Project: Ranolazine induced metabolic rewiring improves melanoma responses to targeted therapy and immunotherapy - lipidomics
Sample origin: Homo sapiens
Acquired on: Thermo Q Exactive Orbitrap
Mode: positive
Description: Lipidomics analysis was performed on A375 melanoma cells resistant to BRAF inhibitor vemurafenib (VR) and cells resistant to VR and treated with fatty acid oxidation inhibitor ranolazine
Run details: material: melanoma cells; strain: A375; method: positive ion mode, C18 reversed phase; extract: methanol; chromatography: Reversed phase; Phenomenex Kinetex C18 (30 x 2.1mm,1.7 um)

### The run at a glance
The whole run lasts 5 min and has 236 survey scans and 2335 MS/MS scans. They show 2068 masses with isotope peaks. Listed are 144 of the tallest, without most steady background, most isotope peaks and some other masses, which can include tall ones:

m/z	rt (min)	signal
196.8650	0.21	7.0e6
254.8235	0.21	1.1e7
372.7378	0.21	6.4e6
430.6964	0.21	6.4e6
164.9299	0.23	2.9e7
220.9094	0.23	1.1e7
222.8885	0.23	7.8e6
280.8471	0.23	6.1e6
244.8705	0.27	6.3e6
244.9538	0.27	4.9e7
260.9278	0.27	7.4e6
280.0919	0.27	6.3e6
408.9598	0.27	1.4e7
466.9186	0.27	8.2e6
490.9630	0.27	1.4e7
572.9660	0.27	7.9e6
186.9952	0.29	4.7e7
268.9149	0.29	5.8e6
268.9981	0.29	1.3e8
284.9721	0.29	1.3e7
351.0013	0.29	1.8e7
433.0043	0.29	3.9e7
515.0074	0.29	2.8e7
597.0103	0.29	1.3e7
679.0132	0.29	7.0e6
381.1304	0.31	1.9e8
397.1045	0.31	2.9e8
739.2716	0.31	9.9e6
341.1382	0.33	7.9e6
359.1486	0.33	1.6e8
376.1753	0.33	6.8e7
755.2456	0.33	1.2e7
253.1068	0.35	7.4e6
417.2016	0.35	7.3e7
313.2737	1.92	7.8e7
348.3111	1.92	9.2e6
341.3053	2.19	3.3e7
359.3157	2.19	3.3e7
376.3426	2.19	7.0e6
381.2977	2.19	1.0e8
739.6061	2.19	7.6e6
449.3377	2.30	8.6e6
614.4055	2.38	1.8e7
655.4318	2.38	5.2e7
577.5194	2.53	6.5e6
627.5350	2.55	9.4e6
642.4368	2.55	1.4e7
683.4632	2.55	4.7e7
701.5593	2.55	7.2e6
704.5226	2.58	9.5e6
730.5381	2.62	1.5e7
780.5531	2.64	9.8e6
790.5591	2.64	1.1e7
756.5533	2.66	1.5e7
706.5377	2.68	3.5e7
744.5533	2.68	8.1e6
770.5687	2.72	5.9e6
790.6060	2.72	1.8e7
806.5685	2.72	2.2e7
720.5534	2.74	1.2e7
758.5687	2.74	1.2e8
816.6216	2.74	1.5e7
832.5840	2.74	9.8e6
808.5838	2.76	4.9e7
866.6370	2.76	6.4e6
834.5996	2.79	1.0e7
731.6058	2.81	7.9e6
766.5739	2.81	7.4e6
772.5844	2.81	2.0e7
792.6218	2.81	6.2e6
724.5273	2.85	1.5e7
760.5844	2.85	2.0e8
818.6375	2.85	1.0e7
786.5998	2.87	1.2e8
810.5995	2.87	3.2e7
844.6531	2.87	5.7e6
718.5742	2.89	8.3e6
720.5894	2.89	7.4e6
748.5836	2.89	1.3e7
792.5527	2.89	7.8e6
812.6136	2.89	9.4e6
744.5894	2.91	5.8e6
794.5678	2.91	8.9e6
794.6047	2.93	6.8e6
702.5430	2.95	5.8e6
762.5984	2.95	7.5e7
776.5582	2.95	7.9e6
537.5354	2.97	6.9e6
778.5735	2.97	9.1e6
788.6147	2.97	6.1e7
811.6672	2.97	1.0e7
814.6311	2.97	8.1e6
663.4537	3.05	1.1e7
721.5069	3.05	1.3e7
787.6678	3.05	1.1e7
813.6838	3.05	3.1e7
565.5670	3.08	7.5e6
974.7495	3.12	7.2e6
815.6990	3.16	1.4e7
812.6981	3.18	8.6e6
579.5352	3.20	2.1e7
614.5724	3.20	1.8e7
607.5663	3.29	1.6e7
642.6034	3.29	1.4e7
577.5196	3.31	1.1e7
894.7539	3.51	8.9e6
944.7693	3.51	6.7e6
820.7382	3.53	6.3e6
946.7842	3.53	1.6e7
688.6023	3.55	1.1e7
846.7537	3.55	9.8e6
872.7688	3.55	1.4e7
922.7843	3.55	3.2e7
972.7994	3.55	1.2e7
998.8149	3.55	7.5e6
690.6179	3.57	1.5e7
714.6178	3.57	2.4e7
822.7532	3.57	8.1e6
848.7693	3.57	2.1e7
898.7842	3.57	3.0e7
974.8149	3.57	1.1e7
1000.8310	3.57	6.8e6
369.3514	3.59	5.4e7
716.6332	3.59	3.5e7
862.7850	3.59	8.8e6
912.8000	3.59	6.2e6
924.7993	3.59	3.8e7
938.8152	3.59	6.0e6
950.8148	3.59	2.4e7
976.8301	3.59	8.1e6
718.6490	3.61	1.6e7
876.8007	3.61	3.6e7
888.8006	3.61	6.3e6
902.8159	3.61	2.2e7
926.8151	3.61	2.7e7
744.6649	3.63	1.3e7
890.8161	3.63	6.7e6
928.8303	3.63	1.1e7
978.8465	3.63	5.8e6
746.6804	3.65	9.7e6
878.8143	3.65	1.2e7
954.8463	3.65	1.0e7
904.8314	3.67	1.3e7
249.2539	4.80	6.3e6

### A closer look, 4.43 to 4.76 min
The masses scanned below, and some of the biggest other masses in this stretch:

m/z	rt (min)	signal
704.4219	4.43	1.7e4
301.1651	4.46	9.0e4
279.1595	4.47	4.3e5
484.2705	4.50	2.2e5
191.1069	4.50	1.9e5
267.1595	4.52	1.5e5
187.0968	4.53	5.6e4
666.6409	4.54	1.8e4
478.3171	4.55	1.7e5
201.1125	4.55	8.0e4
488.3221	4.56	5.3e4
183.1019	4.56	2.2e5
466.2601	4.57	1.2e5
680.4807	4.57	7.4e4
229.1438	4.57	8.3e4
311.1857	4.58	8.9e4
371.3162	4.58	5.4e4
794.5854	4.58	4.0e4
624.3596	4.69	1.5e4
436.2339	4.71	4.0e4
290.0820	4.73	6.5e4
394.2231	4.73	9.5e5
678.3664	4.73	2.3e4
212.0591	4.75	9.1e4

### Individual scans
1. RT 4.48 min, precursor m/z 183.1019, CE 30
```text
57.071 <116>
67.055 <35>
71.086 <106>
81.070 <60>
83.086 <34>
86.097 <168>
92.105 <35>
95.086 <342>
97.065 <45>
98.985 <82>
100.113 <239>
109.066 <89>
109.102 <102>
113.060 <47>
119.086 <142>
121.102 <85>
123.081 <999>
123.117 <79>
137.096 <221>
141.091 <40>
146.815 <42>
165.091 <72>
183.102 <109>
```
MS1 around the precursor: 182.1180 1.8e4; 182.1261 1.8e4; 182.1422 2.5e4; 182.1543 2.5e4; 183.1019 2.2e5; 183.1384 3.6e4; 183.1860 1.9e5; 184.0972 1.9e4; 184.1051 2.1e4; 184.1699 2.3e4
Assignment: Neutral losses: C2H4O2 to 123.081. Fragments with one fitting formula: 119.086 C9H11+, 109.102 C8H13+, 95.086 C7H11+, 71.086 C5H11+, 57.071 C4H9+. The spectrum may be mixed.

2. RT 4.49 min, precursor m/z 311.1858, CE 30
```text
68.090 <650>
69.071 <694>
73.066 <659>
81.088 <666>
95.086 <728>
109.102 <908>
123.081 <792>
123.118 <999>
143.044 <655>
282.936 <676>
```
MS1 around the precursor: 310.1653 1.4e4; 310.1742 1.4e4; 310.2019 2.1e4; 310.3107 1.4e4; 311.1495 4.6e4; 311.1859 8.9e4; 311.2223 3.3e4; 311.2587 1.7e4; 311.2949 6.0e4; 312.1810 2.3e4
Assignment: Best ion formula, uncertain: C17H27O5+. A better scan would help confirm this. The spectrum may be mixed.

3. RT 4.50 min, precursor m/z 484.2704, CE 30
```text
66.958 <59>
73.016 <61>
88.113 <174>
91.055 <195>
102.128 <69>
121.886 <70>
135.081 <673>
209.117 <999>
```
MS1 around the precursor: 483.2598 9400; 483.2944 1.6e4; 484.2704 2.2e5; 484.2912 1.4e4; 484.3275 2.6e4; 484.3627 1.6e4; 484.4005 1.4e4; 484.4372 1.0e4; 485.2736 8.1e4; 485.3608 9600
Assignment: Likely formula C28H34O6 ([M+NH4]+, ion C28H38NO6+). Likely class: Benzene and substituted derivatives.
Ranked candidates for C28H34O6 [M+NH4]+:
- CC(C)(c1ccc(OCC(O)CO)cc1)c1ccc(OCC(O)COCc2ccccc2)cc1 (in silico): 0.22
- something else: 0.78

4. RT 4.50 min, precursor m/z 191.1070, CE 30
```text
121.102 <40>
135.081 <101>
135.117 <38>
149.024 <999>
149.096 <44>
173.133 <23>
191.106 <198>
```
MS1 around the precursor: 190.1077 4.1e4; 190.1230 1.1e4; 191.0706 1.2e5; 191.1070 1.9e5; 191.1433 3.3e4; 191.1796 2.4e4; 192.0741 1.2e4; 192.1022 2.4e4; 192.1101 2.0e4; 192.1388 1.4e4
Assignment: Ion formula C12H15O2+; adduct and structure open. Another ion of the same compound would help confirm this. Some main peaks are unassigned, so the spectrum may be mixed. The spectrum may be mixed.

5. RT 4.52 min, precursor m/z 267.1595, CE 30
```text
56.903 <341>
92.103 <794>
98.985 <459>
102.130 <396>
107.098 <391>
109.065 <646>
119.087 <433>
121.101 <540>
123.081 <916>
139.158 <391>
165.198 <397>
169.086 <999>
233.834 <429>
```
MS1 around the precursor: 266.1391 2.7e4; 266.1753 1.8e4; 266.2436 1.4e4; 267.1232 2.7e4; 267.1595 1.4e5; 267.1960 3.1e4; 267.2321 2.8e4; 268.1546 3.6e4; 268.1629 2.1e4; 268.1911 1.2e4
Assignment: Ion formula C15H23O4+; adduct and structure open. A better scan would help confirm this. Some main peaks are unassigned, so the spectrum may be mixed.

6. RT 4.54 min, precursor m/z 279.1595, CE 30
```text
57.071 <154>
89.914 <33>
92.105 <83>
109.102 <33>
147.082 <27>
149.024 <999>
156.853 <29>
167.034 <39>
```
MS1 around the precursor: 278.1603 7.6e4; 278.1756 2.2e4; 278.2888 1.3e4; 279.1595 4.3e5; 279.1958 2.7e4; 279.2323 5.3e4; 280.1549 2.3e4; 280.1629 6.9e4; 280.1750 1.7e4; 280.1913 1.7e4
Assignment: Fragment formulas: 149.024 C8H5O3+, 57.071 C4H9+. Tentatively Dibutyl phthalate, CCCCOC(=O)c1ccccc1C(=O)OCCCC or a related isomer (C16H22O4, [M+H]+). Likely class: Benzene and substituted derivatives.

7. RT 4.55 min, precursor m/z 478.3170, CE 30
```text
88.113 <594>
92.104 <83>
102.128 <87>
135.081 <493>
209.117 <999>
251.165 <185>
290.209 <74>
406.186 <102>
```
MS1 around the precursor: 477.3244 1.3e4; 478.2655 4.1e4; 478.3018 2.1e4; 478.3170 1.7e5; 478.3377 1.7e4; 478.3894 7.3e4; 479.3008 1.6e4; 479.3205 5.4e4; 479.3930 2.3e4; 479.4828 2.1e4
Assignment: Best ion formula, uncertain: C27H44NO6+. Likely class: Benzene and substituted derivatives. The spectrum may be mixed.

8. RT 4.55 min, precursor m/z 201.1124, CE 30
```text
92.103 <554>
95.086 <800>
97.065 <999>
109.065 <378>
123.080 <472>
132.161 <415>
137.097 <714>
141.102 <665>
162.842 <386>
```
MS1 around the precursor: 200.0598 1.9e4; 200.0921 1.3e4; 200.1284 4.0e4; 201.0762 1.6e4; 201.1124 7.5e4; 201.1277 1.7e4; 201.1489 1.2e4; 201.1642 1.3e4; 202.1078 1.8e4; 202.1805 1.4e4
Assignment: Fragments: 97.065 C6H9O+, 95.086 C7H11+. Best ion formula, uncertain: C10H17O4+. The spectrum may be mixed.

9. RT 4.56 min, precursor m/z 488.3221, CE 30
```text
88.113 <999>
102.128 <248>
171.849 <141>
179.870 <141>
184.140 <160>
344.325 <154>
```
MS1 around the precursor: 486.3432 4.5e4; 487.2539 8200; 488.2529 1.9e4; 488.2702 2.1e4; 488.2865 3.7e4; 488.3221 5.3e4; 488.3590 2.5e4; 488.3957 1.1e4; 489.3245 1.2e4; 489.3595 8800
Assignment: Candidate ion formulas, none certain: C25H46NO8+, score 0.25. Fragments with one fitting formula: 102.128 C6H16N+, 88.113 C5H14N+. The spectrum may be mixed.

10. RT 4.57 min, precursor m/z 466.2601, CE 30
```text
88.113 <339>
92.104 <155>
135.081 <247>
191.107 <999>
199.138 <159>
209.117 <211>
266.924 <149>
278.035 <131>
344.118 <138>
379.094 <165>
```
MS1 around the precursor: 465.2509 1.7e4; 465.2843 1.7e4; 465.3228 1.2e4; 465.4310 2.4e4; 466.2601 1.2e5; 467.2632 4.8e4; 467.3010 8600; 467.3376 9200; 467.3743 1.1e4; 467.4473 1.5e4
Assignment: Ion formula C28H36NO5+; adduct and structure open. Likely class: Benzene and substituted derivatives. A better scan would help confirm this.

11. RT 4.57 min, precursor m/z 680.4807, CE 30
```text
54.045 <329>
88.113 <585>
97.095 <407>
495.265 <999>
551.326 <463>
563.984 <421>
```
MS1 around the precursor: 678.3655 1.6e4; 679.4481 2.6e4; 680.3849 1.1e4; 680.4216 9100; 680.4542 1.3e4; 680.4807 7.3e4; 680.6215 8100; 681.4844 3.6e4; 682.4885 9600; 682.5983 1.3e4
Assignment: Ion formula C42H67NO4P+; adduct and structure open. Another ion of the same compound would help confirm this.

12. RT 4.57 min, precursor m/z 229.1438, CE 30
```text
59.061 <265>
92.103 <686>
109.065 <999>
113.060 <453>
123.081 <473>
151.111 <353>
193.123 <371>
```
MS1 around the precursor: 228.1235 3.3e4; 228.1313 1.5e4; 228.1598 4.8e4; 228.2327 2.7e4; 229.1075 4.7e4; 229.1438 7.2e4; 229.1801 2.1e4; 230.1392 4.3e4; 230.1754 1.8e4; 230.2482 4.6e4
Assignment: Likely formula C12H20O4 ([M+H]+, ion C12H21O4+). A better scan would help confirm this. The spectrum may be mixed.

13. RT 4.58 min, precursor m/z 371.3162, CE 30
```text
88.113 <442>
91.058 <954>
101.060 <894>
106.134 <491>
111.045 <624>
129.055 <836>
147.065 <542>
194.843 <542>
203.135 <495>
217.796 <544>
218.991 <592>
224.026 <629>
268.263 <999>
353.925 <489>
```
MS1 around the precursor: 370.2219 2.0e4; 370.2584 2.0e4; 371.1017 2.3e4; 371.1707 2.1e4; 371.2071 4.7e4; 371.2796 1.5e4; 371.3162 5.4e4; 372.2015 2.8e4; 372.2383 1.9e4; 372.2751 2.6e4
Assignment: Best ion formula, uncertain: C22H43O4+. A better scan would help confirm this. Some main peaks are unassigned, so the spectrum may be mixed. The spectrum may be mixed.

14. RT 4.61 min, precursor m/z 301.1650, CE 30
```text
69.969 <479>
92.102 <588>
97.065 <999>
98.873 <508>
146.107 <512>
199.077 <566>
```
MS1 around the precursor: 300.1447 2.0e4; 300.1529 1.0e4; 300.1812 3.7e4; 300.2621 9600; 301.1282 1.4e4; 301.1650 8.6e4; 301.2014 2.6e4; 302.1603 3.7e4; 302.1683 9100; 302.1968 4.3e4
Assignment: Best ion formula, uncertain: C15H25O6+. Another ion of the same compound would help confirm this. Some main peaks are unassigned, so the spectrum may be mixed.

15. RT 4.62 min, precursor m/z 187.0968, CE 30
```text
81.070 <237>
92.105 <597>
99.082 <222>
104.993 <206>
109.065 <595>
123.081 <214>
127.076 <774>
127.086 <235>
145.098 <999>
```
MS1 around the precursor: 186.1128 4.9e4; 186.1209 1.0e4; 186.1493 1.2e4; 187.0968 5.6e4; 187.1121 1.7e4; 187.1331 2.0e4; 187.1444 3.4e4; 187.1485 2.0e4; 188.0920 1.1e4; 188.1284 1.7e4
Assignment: Peaks explained: 127.076 C7H11O2+, 109.065 C7H9O+. Best ion formula, uncertain: C9H15O4+. The spectrum may be mixed.

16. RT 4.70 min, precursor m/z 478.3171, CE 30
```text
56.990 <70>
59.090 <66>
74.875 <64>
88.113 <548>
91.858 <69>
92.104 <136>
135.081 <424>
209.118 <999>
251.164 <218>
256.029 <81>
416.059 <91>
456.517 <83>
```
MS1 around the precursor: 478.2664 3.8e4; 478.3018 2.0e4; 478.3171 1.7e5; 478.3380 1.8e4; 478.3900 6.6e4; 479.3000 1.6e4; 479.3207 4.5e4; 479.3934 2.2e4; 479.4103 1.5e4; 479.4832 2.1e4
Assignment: Fragment formulas: 209.118 C12H17O3+, 135.081 C9H11O+. Best ion formula, uncertain: C27H44NO6+.

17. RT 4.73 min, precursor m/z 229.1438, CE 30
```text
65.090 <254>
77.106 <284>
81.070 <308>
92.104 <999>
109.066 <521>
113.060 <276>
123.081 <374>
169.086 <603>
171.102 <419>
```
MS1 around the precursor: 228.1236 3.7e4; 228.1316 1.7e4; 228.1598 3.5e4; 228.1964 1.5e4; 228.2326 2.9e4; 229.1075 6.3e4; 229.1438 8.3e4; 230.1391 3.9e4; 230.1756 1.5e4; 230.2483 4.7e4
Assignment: Ion formula C12H21O4+; adduct and structure open. A better scan would help confirm this. The spectrum may be mixed.

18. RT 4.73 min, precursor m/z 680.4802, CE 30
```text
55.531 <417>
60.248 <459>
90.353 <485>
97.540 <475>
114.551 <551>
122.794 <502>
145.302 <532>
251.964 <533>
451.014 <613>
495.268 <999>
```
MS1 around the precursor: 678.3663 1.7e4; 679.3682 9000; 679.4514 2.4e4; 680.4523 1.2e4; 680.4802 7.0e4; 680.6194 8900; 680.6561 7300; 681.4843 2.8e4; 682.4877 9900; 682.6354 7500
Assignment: Ion formula C42H67NO4P+; adduct and structure open. Another ion of the same compound would help confirm this. Some main peaks are unassigned, so the spectrum may be mixed.

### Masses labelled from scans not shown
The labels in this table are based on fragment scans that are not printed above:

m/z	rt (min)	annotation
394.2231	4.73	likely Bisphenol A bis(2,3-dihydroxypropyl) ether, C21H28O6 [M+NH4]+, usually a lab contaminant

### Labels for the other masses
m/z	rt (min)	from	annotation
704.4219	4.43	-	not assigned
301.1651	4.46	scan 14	tentatively C15H25O6+ (the spectrum may be mixed)
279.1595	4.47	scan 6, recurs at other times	tentatively Dibutyl phthalate or an isomer, C16H22O4 [M+H]+, usually a lab contaminant (perhaps background, or a peak's tail)
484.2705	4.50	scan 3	probably C28H34O6 [M+NH4]+
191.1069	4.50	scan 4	probably C12H15O2+ (the spectrum may be mixed)
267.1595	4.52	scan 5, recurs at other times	probably C15H23O4+ (the spectrum may be mixed) (perhaps background, or a peak's tail)
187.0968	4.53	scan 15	tentatively C9H15O4+ (the spectrum may be mixed)
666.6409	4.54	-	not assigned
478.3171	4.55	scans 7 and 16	tentatively C27H44NO6+ (the spectrum may be mixed)
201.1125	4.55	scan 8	tentatively C10H17O4+ (the spectrum may be mixed)
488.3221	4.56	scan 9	not assigned
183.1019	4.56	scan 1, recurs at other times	not assigned (perhaps background, or a peak's tail)
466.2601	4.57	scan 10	probably C28H36NO5+
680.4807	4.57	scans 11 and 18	probably C42H67NO4P+
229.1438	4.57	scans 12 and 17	probably C12H20O4 [M+H]+ (the spectrum may be mixed)
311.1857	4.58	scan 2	tentatively C17H27O5+ (the spectrum may be mixed)
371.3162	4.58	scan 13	tentatively C22H43O4+ (the spectrum may be mixed)
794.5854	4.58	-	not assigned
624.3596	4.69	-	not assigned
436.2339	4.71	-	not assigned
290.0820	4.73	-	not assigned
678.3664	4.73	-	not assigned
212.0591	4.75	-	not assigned